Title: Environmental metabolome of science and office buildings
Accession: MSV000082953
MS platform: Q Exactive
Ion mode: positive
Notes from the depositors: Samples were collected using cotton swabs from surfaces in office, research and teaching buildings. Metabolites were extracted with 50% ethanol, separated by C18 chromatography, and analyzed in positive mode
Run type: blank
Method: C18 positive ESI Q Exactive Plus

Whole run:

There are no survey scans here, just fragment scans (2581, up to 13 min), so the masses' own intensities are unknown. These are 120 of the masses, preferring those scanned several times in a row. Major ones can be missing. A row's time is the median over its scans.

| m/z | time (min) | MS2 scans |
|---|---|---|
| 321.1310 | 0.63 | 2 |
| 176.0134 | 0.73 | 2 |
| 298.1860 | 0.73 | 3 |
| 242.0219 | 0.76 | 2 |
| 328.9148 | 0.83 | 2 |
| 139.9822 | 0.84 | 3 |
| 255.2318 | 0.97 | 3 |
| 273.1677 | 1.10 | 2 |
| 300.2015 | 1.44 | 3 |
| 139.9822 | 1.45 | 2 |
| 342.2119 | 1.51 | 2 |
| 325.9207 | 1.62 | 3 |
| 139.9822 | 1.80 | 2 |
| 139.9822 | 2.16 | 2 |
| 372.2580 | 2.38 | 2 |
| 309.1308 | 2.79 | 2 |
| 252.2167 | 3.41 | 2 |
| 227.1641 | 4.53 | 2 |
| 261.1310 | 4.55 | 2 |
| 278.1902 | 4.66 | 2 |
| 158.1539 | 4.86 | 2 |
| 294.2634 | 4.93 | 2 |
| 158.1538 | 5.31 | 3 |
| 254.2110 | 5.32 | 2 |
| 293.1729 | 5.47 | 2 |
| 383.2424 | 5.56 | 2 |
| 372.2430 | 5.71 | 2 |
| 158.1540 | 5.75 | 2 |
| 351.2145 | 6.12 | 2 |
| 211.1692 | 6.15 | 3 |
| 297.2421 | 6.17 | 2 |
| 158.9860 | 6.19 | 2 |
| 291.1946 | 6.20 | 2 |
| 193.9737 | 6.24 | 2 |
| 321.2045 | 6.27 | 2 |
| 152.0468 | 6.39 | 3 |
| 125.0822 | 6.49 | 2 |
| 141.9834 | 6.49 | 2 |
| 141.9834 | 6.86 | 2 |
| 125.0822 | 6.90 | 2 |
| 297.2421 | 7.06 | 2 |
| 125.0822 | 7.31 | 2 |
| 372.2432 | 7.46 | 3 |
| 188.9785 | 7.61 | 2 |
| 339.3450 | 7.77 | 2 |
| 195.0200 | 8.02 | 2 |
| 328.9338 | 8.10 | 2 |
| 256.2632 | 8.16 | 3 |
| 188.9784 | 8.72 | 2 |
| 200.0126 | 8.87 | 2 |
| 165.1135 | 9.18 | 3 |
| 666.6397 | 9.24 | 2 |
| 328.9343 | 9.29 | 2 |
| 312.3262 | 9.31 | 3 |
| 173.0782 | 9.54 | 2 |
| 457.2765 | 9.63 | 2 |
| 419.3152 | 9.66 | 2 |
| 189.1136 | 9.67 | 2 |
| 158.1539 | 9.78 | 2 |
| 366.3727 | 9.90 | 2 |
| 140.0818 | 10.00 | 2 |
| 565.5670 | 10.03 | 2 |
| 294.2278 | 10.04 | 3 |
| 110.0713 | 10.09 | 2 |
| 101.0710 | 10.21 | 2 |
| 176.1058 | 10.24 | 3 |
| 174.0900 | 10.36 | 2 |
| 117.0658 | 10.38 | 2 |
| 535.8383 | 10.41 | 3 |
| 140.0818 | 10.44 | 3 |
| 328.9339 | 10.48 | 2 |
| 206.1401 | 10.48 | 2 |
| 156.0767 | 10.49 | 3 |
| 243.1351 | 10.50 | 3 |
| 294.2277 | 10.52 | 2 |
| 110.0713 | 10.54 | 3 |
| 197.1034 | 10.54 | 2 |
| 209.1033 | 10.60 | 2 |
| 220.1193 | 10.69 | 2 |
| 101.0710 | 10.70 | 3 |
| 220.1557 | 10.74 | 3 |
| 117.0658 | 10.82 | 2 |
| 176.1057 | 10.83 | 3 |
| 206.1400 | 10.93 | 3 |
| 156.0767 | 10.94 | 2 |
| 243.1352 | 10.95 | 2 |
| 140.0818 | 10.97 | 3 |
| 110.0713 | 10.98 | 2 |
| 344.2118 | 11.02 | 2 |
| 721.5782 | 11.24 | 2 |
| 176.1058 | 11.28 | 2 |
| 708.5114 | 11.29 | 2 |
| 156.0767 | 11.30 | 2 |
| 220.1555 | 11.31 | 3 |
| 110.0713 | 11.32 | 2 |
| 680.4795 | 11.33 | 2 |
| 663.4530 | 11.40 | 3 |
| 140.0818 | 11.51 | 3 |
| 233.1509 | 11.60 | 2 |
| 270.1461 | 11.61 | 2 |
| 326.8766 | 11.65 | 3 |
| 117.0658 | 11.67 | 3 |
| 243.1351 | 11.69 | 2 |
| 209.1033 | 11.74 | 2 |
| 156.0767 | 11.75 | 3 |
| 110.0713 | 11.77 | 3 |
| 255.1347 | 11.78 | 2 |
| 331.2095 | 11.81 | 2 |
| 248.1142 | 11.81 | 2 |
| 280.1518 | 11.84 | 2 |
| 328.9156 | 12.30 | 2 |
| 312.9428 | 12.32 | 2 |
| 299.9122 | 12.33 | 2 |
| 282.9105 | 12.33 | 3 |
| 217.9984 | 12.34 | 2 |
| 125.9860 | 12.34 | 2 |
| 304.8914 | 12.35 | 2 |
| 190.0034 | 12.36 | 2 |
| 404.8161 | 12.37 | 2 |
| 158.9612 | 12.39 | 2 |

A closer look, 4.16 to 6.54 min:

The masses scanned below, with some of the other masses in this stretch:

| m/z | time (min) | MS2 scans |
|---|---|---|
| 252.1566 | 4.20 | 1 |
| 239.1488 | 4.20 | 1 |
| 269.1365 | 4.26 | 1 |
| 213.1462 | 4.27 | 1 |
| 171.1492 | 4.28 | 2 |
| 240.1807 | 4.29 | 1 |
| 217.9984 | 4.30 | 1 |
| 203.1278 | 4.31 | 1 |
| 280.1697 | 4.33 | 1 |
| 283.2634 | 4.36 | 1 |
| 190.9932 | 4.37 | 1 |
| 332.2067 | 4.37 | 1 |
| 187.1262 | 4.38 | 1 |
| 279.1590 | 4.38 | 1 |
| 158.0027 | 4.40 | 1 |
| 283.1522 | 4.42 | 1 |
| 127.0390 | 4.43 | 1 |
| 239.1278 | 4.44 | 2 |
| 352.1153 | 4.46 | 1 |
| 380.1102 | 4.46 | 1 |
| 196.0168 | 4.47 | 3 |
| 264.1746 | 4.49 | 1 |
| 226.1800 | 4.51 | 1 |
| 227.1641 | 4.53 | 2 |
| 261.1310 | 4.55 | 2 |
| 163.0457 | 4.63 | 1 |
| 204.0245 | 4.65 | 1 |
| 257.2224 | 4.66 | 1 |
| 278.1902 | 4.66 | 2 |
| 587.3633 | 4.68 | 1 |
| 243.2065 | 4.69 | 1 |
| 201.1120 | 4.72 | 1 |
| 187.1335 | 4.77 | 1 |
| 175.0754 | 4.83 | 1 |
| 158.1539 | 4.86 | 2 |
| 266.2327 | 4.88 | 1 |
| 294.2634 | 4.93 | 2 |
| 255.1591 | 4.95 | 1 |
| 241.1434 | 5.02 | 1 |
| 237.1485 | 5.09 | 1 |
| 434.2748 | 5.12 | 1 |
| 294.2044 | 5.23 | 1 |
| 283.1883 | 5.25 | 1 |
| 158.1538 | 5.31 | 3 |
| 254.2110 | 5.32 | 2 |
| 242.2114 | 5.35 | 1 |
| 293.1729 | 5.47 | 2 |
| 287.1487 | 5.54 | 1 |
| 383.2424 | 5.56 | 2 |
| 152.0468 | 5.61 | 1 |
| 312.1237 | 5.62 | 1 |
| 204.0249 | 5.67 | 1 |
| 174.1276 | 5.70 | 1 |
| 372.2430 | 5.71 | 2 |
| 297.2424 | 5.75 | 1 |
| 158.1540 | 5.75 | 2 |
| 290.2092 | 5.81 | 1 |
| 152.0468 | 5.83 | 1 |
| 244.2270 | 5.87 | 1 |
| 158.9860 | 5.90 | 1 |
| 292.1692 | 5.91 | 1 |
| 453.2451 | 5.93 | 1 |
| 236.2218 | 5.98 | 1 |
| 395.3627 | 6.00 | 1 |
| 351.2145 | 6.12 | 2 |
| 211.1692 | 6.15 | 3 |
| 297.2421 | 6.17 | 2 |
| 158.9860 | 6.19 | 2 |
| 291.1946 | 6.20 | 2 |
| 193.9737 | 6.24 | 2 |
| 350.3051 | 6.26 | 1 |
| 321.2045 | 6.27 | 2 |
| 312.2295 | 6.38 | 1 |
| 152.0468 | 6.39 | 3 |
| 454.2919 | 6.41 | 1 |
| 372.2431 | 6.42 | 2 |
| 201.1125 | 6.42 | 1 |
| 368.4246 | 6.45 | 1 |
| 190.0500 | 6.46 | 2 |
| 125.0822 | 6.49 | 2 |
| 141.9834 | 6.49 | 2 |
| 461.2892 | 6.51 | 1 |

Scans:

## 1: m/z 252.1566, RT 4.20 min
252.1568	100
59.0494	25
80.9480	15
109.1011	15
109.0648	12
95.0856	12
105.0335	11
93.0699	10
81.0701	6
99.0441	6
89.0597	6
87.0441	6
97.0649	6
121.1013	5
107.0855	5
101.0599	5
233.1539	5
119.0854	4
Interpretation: C12H23NNaO3+; most likely C12H23NO3 as [M+Na]+. No structure assigned. Class: Fatty Acyls. Another ion of the same compound would help confirm this.
Peaks: 59.0494 = C3H7O+ (C9H16NNaO2 lost) | 81.0701 = C6H9+ (C6H14NNaO3 lost) | 87.0441 = C4H7O2+ (C8H16NNaO lost) | 93.0699 = C7H9+ | 95.0856 = C7H11+ (C5H12NNaO3 lost) | 97.0649 = C6H9O+ (C6H14NNaO2 lost) | 99.0441 = C5H7O2+ (C7H16NNaO lost) | 101.0599 = C5H9O2+ (C7H14NNaO lost) | 105.0335 = C7H5O+ | 107.0855 = C8H11+ | 109.0648 = C7H9O+ | 109.1011 = C8H13+ (C4H10NNaO3 lost) | 119.0854 = C9H11+ | 121.1013 = C9H13+ | 252.1568 = C12H23NNaO3+ precursor

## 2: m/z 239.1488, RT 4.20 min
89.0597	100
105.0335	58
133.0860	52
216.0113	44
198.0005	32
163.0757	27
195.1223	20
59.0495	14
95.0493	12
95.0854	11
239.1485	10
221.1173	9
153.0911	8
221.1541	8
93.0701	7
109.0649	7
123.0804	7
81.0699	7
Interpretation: [M+H]+ of C10H22O6; a weak lead is pentaethylene glycol, OCCOCCOCCOCCOCCO or something close to it. Class: Organooxygen compounds.
Peaks: 59.0495 = C3H7O+ (C7H16O5 lost) | 81.0699 = C6H9+ | 89.0597 = C4H9O2+ (C6H14O4 lost) | 93.0701 = C7H9+ | 95.0493 = C6H7O+ | 95.0854 = C7H11+ | 105.0335 = C7H5O+ | 109.0649 = C7H9O+ | 123.0804 = C8H11O+ | 133.0860 = C6H13O3+ (C4H10O3 lost) | 153.0911 = C9H13O2+ | 195.1223 = C8H19O5+ (C2H4O lost) | 239.1485 = C10H23O6+ precursor
Structure candidates for C10H22O6 [M+H]+, most likely first: pentaethylene glycol, OCCOCCOCCOCCOCCO: 31% | something else: 69%

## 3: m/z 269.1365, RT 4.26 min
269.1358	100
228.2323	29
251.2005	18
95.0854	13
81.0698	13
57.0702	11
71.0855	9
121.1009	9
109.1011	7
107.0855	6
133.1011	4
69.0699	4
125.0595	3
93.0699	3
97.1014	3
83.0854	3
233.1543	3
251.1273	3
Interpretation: Ion formula probably C12H22NaO5+. Another ion of the same compound would help confirm this.
Peaks: 57.0702 = C4H9+ | 69.0699 = C5H9+ | 71.0855 = C5H11+ (C7H11NaO5 lost) | 81.0698 = C6H9+ (C6H13NaO5 lost) | 83.0854 = C6H11+ (C6H11NaO5 lost) | 93.0699 = C7H9+ | 95.0854 = C7H11+ (C5H11NaO5 lost) | 97.1014 = C7H13+ (C5H9NaO5 lost) | 107.0855 = C8H11+ | 109.1011 = C8H13+ (C4H9NaO5 lost) | 121.1009 = C9H13+ | 125.0595 = C7H9O2+ | 133.1011 = C10H13+ | 269.1358 = C12H22NaO5+ precursor

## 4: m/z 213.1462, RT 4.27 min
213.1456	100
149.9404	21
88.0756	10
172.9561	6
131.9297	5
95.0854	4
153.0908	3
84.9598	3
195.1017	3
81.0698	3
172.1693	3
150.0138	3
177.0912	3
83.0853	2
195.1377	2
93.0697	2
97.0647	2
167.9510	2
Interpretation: Unknown.

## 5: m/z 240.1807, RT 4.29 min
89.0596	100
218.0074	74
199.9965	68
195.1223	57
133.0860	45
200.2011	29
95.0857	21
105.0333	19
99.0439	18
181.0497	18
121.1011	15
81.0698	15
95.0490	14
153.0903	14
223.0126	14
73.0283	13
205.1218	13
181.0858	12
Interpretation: C10H26NO5+; most likely C10H22O5 as [M+NH4]+. No structure assigned.

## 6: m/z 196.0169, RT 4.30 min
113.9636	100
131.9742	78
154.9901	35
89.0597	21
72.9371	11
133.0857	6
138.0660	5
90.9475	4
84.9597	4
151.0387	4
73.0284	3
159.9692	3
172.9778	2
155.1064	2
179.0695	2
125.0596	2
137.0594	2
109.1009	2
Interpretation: Probably not a sample metabolite as such: iron adduct ion, FeC6H10N3O+.

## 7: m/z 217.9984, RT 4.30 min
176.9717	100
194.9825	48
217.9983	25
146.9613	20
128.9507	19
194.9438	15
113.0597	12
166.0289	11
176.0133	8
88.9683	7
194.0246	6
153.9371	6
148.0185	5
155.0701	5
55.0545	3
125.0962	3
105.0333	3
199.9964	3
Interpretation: Reads as inorganic or metal-containing ion.

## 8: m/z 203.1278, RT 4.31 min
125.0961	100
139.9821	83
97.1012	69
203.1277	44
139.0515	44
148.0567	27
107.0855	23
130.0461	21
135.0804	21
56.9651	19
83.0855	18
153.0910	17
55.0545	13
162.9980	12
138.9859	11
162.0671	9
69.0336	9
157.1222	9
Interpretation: [M+H]+ of C10H18O4; a weak lead is COC(=O)CCCCCCCC(=O)O or something close to it.
Peaks: 55.0545 = C4H7+ (C6H12O4 lost) | 69.0336 = C4H5O+ (C6H14O3 lost) | 83.0855 = C6H11+ (C4H8O4 lost) | 97.1012 = C7H13+ (C3H6O4 lost) | 107.0855 = C8H11+ | 125.0961 = C8H13O+ (C2H6O3 lost) | 135.0804 = C9H11O+ | 153.0910 = C9H13O2+ | 157.1222 = C9H17O2+ (CH2O2 lost) | 203.1277 = C10H19O4+ precursor
Structure candidates for C10H18O4 [M+H]+, most likely first: COC(=O)CCCCCCCC(=O)O: 34% | Sebacic acid, O=C(O)CCCCCCCCC(=O)O: 10% | something else: 56%

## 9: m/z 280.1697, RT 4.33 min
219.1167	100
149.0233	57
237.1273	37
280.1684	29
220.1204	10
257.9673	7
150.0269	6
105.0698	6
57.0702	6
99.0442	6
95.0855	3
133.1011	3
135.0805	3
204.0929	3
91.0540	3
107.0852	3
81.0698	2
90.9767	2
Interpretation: Ion formula probably C19H22NO+.
Peaks: 57.0702 = C4H9+ | 105.0698 = C8H9+ (C11H13NO lost) | 219.1167 = C17H15+ (C2H7NO lost) | 237.1273 = C17H17O+ (C2H5N lost) | 280.1684 = C19H22NO+ precursor

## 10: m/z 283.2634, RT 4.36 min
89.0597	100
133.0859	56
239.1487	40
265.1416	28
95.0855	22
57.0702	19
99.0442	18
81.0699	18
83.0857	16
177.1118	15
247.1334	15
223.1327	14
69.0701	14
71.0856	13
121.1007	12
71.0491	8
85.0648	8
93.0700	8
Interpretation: C18H35O2+; most likely C18H34O2 as [M+H]+. No structure assigned.
Peaks: 57.0702 = C4H9+ | 69.0701 = C5H9+ | 71.0491 = C4H7O+ | 71.0856 = C5H11+ | 81.0699 = C6H9+ | 83.0857 = C6H11+ | 85.0648 = C5H9O+ (C13H26O lost) | 93.0700 = C7H9+ | 95.0855 = C7H11+ (C11H24O2 lost) | 99.0442 = C5H7O2+ (C13H28 lost) | 121.1007 = C9H13+

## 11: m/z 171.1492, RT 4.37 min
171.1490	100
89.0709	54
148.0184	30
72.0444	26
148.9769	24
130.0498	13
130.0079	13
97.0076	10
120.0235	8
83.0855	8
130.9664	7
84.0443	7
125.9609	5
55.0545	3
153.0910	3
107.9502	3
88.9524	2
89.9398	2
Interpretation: C9H19N2O+; most likely C9H18N2O as [M+H]+. No structure assigned.

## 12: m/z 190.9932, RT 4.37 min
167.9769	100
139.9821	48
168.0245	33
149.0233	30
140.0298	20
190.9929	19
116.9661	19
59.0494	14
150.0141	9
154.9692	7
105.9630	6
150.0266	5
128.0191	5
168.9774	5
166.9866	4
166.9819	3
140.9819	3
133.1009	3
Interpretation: Reads as inorganic or metal-containing ion.

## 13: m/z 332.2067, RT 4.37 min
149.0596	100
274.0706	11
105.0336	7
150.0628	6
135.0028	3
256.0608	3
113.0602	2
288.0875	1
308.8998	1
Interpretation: Ion formula probably C16H30NO6+. This scan alone may not settle the call.
Peaks: 105.0336 = C7H5O+ | 149.0596 = C9H9O2+

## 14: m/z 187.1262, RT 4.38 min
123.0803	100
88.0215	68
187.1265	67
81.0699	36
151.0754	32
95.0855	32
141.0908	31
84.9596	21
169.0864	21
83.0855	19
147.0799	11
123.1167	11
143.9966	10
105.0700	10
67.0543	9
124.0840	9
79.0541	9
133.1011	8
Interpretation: Ion formula probably C9H19N2S+.

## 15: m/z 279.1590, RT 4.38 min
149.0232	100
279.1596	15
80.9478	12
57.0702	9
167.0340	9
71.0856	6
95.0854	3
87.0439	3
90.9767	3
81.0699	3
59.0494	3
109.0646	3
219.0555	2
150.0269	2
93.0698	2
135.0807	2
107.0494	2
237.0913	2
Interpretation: [M+H]+ of C16H22O4; a weak lead is Dibutyl phthalate, CCCCOC(=O)c1ccccc1C(=O)OCCCC or something close to it. Class: Benzene and substituted derivatives.
Peaks: 57.0702 = C4H9+ | 71.0856 = C5H11+ | 149.0232 = C8H5O3+ (C8H18O lost) | 167.0340 = C8H7O4+ (C8H16 lost) | 279.1596 = C16H23O4+ precursor

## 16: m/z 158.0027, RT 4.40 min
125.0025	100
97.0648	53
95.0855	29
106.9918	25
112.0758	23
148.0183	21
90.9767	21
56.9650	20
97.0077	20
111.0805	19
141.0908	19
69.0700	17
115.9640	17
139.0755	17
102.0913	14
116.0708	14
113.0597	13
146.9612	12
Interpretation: No confident match or formula.

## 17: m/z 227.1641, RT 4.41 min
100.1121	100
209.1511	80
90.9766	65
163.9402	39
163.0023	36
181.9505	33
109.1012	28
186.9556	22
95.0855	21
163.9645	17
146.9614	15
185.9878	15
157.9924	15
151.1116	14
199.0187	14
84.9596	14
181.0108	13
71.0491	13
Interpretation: Ion formula probably C13H23O3+.

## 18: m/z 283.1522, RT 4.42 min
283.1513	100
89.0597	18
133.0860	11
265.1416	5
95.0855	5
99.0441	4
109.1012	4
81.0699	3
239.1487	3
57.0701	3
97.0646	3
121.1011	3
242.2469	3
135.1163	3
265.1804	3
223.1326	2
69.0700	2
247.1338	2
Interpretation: C13H24NaO5+; most likely C13H24O5 as [M+Na]+. No structure assigned. Another ion of the same compound would help confirm this.
Peaks: 57.0701 = C4H9+ | 69.0700 = C5H9+ | 81.0699 = C6H9+ | 89.0597 = C4H9O2+ (C9H15NaO3 lost) | 95.0855 = C7H11+ (C6H13NaO5 lost) | 97.0646 = C6H9O+ (C7H15NaO4 lost) | 99.0441 = C5H7O2+ (C8H17NaO3 lost) | 109.1012 = C8H13+ (C5H11NaO5 lost) | 121.1011 = C9H13+ | 133.0860 = C6H13O3+ (C7H11NaO2 lost) | 135.1163 = C10H15+ | 223.1326 = C13H19O3+ | 265.1416 = C13H22NaO4+ (H2O lost) | 283.1513 = C13H24NaO5+ precursor

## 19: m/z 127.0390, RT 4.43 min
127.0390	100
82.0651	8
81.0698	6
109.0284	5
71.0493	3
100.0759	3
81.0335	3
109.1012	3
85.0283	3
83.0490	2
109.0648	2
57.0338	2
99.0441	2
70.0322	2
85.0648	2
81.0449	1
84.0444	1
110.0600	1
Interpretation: The ion is C6H7O3+.

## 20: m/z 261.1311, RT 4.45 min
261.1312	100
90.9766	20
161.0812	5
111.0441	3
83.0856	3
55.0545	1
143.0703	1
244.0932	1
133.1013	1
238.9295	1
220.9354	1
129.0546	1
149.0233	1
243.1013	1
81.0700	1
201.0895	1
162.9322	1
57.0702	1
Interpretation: The ion is C10H22NaO6+. Another ion of the same compound would help confirm this.

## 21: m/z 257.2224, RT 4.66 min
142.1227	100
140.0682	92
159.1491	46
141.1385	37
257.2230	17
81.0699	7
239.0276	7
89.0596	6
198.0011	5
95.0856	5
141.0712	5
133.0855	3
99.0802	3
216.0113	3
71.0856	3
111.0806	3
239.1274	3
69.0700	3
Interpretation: C14H29N2O2+; most likely C14H28N2O2 as [M+H]+. No structure assigned.
Peaks: 81.0699 = C6H9+ (C8H20N2O2 lost) | 95.0856 = C7H11+ (C7H18N2O2 lost) | 141.1385 = C8H17N2+ (C6H12O2 lost) | 142.1227 = C8H16NO+ (C6H13NO lost) | 159.1491 = C8H19N2O+ (C6H10O lost) | 257.2230 = C14H29N2O2+ precursor
Structure candidates for C14H28N2O2 [M+H]+, most likely first: N-[2-(hexanoylamino)ethyl]hexanamide, CCCCCC(=O)NCCNC(=O)CCCCC: 48% | something else: 52%

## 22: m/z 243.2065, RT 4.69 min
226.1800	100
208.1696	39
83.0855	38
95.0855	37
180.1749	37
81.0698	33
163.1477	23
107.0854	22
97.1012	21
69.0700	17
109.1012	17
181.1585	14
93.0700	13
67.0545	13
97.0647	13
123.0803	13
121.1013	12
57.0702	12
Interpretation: C13H27N2O2+; most likely C13H26N2O2 as [M+H]+. No structure assigned. Class: Fatty Acyls.
Peaks: 57.0702 = C4H9+ (C9H18N2O2 lost) | 67.0545 = C5H7+ (C8H20N2O2 lost) | 69.0700 = C5H9+ (C8H18N2O2 lost) | 81.0698 = C6H9+ (C7H18N2O2 lost) | 83.0855 = C6H11+ (C7H16N2O2 lost) | 93.0700 = C7H9+ | 95.0855 = C7H11+ (C6H16N2O2 lost) | 97.0647 = C6H9O+ (C7H18N2O lost) | 97.1012 = C7H13+ (C6H14N2O2 lost) | 107.0854 = C8H11+ | 109.1012 = C8H13+ (C5H14N2O2 lost) | 121.1013 = C9H13+ | 123.0803 = C8H11O+ | 163.1477 = C12H19+ | 180.1749 = C12H22N+ (CH5NO2 lost) | 181.1585 = C12H21O+ (CH6N2O lost) | 208.1696 = C13H22NO+ (H2O + NH3 lost) | 226.1800 = C13H24NO2+ (NH3 lost)
Structure candidates for C13H26N2O2 [M+H]+, most likely first: tridecanediamide, NC(=O)CCCCCCCCCCCC(N)=O: 37% | something else: 63%

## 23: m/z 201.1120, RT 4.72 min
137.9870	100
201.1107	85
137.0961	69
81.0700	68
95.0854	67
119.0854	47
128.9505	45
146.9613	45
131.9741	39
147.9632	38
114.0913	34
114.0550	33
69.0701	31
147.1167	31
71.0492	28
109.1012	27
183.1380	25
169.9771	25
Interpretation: C10H17O4+; most likely C10H16O4 as [M+H]+. No structure assigned.

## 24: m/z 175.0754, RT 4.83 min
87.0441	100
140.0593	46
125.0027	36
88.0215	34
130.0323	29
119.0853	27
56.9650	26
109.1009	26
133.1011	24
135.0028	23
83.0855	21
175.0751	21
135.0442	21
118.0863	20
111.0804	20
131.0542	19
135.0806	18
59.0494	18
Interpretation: Ion formula probably C11H11O2+.

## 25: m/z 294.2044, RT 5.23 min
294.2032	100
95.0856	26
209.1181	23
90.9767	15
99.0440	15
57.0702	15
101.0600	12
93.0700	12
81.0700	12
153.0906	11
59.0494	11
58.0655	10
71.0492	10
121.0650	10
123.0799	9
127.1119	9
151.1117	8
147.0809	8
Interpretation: The ion is C15H29NNaO3+. Another ion of the same compound would help confirm this.
Peaks: 57.0702 = C4H9+ | 58.0655 = C3H8N+ | 59.0494 = C3H7O+ | 71.0492 = C4H7O+ | 81.0700 = C6H9+ | 93.0700 = C7H9+ | 95.0856 = C7H11+ (C8H18NNaO3 lost) | 99.0440 = C5H7O2+ (C10H22NNaO lost) | 101.0600 = C5H9O2+ (C10H20NNaO lost) | 121.0650 = C8H9O+ | 123.0799 = C8H11O+ | 127.1119 = C8H15O+ (C7H14NNaO2 lost) | 147.0809 = C10H11O+ | 151.1117 = C10H15O+ | 153.0906 = C9H13O2+ | 294.2032 = C15H29NNaO3+ precursor

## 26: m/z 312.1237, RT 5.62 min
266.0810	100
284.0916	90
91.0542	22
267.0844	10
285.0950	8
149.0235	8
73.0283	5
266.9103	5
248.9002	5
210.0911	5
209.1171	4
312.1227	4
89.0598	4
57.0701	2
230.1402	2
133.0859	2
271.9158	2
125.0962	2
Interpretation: C18H18NO4+; most likely C18H17NO4 as [M+H]+. No structure assigned.
Peaks: 73.0283 = C3H5O2+ | 91.0542 = C7H7+ | 149.0235 = C8H5O3+ (C10H13NO lost) | 210.0911 = C14H12NO+ (C4H6O3 lost) | 266.0810 = C16H12NO3+ (C2H6O lost) | 284.0916 = C16H14NO4+ (C2H4 lost) | 312.1227 = C18H18NO4+ precursor

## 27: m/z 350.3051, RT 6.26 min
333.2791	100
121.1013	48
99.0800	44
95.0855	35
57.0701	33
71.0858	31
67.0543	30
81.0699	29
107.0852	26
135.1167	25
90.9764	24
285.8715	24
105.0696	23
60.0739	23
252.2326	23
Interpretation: The ion is C22H40NO2+. Class: Fatty Acyls.
Peaks: 57.0701 = C4H9+ | 67.0543 = C5H7+ | 71.0858 = C5H11+ | 81.0699 = C6H9+ | 95.0855 = C7H11+ | 99.0800 = C6H11O+ | 105.0696 = C8H9+ | 107.0852 = C8H11+ | 121.1013 = C9H13+ | 135.1167 = C10H15+ | 252.2326 = C16H30NO+ (C6H10O lost) | 333.2791 = C22H37O2+ (NH3 lost)

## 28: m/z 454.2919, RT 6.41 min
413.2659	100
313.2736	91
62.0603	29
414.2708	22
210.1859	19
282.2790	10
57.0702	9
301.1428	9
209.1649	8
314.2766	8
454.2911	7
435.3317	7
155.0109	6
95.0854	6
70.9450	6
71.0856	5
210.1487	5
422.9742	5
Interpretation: The ion is C21H45NO7P+. Class: Glycerophospholipids.
Peaks: 57.0702 = C4H9+ | 62.0603 = C2H8NO+ | 71.0856 = C5H11+ | 95.0854 = C7H11+ | 155.0109 = C3H8O5P+ | 210.1487 = C12H20NO2+ | 210.1859 = C13H24NO+ | 282.2790 = C18H36NO+ (C3H9O6P lost) | 313.2736 = C19H37O3+ (C2H8NO4P lost) | 413.2659 = C19H42O7P+ (C2H3N lost) | 454.2911 = C21H45NO7P+ precursor

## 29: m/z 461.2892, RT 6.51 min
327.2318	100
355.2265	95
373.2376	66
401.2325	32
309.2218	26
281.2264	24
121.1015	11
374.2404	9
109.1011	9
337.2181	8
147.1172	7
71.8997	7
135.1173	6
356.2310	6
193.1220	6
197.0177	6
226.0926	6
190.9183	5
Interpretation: The ion is C27H41O6+. Class: Prenol lipids.
Peaks: 109.1011 = C8H13+ | 121.1015 = C9H13+ | 135.1173 = C10H15+ | 147.1172 = C11H15+ | 193.1220 = C12H17O2+ | 281.2264 = C21H29+ (C6H12O6 lost) | 309.2218 = C22H29O+ (C5H12O5 lost) | 327.2318 = C22H31O2+ (C5H10O4 lost) | 355.2265 = C23H31O3+ (C4H10O3 lost) | 373.2376 = C23H33O4+ (C4H8O2 lost) | 401.2325 = C24H33O5+ (C3H8O lost)

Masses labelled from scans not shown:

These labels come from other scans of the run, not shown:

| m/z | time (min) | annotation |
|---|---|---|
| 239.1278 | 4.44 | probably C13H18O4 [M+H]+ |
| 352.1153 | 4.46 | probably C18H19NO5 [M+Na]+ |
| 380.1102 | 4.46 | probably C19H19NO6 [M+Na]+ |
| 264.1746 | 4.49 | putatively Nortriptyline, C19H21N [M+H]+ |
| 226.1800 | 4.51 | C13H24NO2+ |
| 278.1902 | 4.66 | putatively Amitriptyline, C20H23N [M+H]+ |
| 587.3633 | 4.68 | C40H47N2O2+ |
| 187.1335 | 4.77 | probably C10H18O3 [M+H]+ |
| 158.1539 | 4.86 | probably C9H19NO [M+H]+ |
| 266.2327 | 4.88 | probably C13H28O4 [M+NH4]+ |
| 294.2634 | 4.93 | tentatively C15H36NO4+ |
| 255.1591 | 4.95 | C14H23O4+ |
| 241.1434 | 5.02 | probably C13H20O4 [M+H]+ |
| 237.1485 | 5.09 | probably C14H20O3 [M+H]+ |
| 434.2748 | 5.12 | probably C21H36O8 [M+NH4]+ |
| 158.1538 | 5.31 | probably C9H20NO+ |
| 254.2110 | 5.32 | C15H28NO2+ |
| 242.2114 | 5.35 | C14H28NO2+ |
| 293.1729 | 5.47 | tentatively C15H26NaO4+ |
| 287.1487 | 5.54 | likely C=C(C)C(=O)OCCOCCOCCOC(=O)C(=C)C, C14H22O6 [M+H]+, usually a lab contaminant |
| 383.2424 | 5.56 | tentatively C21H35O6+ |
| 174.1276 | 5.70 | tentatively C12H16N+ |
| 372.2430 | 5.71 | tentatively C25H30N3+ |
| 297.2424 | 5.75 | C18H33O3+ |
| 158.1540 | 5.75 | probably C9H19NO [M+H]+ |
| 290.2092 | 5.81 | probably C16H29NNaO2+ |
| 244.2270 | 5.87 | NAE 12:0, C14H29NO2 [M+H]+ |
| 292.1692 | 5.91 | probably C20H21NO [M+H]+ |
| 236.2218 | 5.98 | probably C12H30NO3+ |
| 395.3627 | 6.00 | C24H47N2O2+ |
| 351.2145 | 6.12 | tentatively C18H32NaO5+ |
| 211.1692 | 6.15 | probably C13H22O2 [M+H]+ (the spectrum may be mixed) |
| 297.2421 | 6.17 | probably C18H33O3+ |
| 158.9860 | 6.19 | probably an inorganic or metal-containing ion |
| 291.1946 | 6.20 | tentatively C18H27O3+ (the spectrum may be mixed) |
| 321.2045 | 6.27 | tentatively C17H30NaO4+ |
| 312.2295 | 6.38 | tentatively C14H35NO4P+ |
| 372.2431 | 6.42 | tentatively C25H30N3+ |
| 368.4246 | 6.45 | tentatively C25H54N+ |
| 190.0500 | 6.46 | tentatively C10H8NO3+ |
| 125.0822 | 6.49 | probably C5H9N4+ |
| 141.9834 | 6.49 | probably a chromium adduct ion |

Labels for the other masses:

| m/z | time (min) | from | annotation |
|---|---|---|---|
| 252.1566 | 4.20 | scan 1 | probably C12H23NO3 [M+Na]+ |
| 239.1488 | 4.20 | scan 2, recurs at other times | tentatively pentaethylene glycol or an isomer, C10H22O6 [M+H]+, usually a lab contaminant (perhaps background, or a peak's tail) |
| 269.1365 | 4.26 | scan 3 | tentatively C12H22NaO5+ |
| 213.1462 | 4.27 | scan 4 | no label |
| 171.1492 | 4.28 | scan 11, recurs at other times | probably C9H18N2O [M+H]+ (perhaps background, or a peak's tail) |
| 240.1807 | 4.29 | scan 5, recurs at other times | probably C10H22O5 [M+NH4]+ (perhaps background, or a peak's tail) |
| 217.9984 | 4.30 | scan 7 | probably an inorganic or metal-containing ion |
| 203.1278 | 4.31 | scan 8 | tentatively COC(=O)CCCCCCCC(=O)O or an isomer, C10H18O4 [M+H]+ |
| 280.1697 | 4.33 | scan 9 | tentatively C19H22NO+ |
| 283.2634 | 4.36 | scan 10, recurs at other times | probably C18H34O2 [M+H]+ (perhaps background, or a peak's tail) |
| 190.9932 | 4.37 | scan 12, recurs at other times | probably an inorganic or metal-containing ion (perhaps background, or a peak's tail) |
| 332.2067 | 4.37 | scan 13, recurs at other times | tentatively C16H30NO6+ (perhaps background, or a peak's tail) |
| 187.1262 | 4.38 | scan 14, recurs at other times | tentatively C9H19N2S+ (perhaps background, or a peak's tail) |
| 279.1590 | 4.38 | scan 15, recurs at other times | tentatively Dibutyl phthalate or an isomer, C16H22O4 [M+H]+, usually a lab contaminant (perhaps background, or a peak's tail) |
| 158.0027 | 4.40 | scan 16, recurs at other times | no label (perhaps background, or a peak's tail) |
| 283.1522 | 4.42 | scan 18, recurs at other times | probably C13H24O5 [M+Na]+ (perhaps background, or a peak's tail) |
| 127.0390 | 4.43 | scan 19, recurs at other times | probably C6H7O3+ (perhaps background, or a peak's tail) |
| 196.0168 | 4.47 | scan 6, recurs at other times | probably an iron adduct ion (perhaps background, or a peak's tail) |
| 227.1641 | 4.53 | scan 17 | tentatively C13H23O3+ |
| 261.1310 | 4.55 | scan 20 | probably C10H22NaO6+ |
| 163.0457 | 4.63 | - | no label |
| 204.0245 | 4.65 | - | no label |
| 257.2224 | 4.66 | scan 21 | probably C14H28N2O2 [M+H]+ |
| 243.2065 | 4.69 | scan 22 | probably C13H26N2O2 [M+H]+ |
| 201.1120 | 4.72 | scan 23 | probably C10H16O4 [M+H]+ |
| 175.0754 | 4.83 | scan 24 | tentatively C11H11O2+ |
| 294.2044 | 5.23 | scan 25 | probably C15H29NNaO3+ |
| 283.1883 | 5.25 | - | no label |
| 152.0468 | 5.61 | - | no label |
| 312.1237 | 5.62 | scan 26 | probably C18H17NO4 [M+H]+ |
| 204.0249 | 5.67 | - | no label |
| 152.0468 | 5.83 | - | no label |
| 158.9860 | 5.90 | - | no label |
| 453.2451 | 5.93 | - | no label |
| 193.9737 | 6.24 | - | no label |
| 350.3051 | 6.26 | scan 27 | C22H40NO2+ |
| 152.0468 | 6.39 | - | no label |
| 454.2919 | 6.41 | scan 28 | C21H45NO7P+ |
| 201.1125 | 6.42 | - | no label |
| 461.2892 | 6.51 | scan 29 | C27H41O6+ |